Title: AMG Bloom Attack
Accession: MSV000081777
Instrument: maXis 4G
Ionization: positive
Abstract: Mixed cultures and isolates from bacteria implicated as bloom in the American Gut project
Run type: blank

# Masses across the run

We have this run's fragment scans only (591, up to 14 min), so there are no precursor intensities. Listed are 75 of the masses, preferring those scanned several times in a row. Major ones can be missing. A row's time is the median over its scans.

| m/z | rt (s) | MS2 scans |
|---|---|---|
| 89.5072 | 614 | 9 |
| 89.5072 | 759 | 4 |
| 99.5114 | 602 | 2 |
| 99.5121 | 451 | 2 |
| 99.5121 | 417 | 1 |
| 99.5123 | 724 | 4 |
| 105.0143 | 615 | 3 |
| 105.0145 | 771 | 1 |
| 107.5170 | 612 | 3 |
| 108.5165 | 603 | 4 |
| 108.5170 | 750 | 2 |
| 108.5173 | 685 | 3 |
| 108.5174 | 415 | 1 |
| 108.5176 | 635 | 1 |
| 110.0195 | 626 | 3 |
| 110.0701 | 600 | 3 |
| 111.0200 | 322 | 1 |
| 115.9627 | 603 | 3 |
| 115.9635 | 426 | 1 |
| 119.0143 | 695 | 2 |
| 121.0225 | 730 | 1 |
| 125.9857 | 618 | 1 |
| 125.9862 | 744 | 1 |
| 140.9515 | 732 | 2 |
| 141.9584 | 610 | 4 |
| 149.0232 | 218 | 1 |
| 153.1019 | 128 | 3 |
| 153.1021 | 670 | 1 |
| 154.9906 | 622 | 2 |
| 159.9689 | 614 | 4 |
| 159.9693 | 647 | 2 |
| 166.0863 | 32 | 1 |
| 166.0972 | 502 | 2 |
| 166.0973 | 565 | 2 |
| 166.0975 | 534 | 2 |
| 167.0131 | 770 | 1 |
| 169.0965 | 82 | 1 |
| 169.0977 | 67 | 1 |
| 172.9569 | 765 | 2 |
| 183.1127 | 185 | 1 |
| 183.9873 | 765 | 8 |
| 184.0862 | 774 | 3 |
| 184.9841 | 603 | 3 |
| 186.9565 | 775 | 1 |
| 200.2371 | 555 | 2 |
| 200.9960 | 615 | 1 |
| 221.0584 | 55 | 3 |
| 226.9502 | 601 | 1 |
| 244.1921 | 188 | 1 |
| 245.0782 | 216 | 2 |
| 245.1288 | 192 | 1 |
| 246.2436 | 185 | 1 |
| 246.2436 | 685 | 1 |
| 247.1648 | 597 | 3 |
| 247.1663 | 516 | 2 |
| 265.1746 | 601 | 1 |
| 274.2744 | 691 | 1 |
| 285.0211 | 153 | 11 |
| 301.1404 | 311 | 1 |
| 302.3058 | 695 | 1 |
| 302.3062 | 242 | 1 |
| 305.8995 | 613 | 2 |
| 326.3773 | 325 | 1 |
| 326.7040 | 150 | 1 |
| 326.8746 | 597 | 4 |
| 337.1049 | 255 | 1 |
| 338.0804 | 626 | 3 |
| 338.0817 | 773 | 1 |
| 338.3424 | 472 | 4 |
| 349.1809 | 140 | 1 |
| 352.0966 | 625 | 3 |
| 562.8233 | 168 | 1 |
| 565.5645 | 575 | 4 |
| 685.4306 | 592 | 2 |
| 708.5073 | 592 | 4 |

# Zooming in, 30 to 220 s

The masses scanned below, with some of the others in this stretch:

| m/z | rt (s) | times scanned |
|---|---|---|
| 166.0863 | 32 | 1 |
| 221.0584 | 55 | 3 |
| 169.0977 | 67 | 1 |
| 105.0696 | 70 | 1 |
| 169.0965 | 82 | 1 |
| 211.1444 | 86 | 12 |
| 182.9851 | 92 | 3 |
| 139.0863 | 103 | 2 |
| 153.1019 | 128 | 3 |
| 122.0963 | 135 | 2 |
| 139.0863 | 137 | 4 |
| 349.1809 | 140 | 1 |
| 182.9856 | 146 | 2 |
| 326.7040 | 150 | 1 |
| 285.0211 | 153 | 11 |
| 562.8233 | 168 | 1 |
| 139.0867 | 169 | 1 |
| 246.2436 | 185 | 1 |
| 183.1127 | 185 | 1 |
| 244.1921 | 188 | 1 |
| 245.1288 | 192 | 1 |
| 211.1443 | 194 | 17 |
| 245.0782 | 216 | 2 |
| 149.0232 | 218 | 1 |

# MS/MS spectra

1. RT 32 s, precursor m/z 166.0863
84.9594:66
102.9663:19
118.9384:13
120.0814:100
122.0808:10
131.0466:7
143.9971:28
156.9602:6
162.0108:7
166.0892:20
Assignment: The ion is C9H12NO2+. A better scan would help confirm this. Much of the strong signal is not assigned to this ion.

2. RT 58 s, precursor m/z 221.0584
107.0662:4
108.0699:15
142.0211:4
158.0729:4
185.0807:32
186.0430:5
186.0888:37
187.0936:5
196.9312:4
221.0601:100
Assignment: C10H10ClN4+; most likely C10H9ClN4 as [M+H]+. No structure assigned. A better scan would help confirm this.
Possible structures for C10H9ClN4 [M+H]+ (probability): 0.19 4-N-(5-chloropyrimidin-2-yl)benzene-1,4-diamine, Nc1ccc(Nc2ncc(Cl)cn2)cc1 | 0.08 Nc1ccc(Nc2nccc(Cl)n2)cc1 (in silico) | 0.03 4-N-(6-chloropyridazin-3-yl)benzene-1,4-diamine, Nc1ccc(Nc2ccc(Cl)nn2)cc1 | 0.70 other
Peaks: 221.0601 C10H10ClN4+ precursor | 185.0807 C10H9N4+

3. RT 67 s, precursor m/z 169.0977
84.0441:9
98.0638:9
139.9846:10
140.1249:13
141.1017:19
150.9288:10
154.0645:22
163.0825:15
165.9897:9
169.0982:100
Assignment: The ion is C8H13N2O2+. A better scan would help confirm this.

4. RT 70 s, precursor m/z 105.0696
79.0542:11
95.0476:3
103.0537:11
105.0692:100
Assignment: The ion is C8H9+.

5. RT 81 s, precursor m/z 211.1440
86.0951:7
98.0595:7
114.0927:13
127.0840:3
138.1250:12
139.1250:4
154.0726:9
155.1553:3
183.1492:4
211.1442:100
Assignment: Tentatively Cyclo(proline-leucine), CC(C)CC1NC(=O)C2CCCN2C1=O or a related isomer (C11H18N2O2, [M+H]+).
Peaks: 211.1442 C11H19N2O2+ precursor | 183.1492 C10H19N2O+ | 155.1553 C9H19N2+ | 114.0927 C6H12NO+ | 98.0595 C5H8NO+ | 86.0951 C5H12N+

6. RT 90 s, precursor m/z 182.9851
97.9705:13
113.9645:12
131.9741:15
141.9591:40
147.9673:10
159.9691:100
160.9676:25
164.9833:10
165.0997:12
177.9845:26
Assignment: Likely inorganic or metal-containing ion. A better scan would help confirm this.

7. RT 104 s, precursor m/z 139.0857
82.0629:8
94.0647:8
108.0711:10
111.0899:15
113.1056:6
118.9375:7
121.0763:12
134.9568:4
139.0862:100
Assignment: Ion formula probably C7H11N2O+.

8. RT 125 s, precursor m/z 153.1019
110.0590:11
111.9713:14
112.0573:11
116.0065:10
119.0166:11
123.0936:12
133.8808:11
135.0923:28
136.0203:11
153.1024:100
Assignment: The ion is C8H13N2O+. A better scan would help confirm this.

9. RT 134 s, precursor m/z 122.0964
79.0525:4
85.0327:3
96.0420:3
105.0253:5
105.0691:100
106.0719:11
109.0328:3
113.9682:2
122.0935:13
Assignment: The ion is C8H12N+. Likely class: Benzene and substituted derivatives. A better scan would help confirm this.
Peaks: 105.0691 C8H9+ | 79.0525 C6H7+

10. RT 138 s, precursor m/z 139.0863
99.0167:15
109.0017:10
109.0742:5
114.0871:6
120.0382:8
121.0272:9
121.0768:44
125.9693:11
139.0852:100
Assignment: Ion formula probably C7H11N2O+.

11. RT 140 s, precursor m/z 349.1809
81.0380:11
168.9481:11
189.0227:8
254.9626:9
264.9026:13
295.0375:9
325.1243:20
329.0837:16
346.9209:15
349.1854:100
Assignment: Ion formula probably C14H30NaO8+. This ion alone may not settle the call.

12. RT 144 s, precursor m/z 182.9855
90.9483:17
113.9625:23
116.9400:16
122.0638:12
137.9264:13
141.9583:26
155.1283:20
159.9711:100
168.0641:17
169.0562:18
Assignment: Likely inorganic or metal-containing ion. A better scan would help confirm this.

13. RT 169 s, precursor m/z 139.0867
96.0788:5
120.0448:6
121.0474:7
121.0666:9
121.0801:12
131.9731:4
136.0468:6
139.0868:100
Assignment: Ion formula probably C7H11N2O+. A better scan would help confirm this.

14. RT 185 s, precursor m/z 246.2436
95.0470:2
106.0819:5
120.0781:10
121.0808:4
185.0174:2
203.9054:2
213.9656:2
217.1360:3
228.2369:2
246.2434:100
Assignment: Ion formula probably C14H32NO2+. A better scan would help confirm this.

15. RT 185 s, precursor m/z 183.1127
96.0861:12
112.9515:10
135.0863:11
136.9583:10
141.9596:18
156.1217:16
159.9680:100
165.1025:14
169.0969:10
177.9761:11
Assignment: Ion formula probably C9H15N2O2+. This ion alone may not settle the call. Much of the strong signal is not assigned to this ion.

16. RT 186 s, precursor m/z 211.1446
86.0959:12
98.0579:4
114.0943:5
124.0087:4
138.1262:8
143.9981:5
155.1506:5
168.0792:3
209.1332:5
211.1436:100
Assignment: Tentatively Cyclo(proline-leucine), CC(C)CC1NC(=O)C2CCCN2C1=O or a related isomer (C11H18N2O2, [M+H]+).

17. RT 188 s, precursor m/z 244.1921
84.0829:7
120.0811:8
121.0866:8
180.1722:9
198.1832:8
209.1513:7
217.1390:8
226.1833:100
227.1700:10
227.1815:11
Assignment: The ion is C13H26NO3+.

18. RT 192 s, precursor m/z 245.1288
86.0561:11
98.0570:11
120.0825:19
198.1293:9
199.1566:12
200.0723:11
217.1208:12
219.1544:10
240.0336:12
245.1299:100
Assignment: Ion formula probably C14H17N2O2+. A better scan would help confirm this.

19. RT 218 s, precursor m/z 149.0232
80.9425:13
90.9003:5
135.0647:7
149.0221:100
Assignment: Ion formula probably C8H5O3+. Possibly formed in the source.

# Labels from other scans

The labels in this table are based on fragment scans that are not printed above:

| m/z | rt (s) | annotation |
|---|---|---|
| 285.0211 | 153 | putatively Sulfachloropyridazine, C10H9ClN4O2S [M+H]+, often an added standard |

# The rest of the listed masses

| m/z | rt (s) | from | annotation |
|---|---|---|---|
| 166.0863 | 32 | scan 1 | probably C9H12NO2+ (the spectrum may be mixed) |
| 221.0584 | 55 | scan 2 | probably C10H9ClN4 [M+H]+ |
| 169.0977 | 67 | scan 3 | probably C8H13N2O2+ |
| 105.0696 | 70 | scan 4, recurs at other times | probably C8H9+ (perhaps background, or a peak's tail) |
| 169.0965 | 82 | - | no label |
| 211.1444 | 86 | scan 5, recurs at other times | tentatively Cyclo(proline-leucine) or an isomer, C11H18N2O2 [M+H]+ (perhaps background, or a peak's tail) |
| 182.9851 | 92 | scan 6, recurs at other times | probably an inorganic or metal-containing ion (perhaps background, or a peak's tail) |
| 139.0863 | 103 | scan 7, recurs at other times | tentatively C7H11N2O+ (perhaps background, or a peak's tail) |
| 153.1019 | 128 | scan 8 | probably C8H13N2O+ |
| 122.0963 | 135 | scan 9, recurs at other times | probably C8H12N+ (perhaps background, or a peak's tail) |
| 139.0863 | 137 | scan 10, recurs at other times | tentatively C7H11N2O+ (perhaps background, or a peak's tail) |
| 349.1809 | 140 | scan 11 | tentatively C14H30NaO8+ |
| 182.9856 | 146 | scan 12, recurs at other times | probably an inorganic or metal-containing ion (perhaps background, or a peak's tail) |
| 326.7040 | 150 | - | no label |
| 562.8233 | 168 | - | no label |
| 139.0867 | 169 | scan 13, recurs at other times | tentatively C7H11N2O+ (perhaps background, or a peak's tail) |
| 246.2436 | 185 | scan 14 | tentatively C14H32NO2+ |
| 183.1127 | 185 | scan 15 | tentatively C9H15N2O2+ (the spectrum may be mixed) |
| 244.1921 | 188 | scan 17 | probably C13H26NO3+ |
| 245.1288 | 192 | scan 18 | tentatively C14H17N2O2+ |
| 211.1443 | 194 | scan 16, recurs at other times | tentatively Cyclo(proline-leucine) or an isomer, C11H18N2O2 [M+H]+ (perhaps background, or a peak's tail) |
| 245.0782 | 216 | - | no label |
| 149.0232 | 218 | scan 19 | tentatively C8H5O3+ |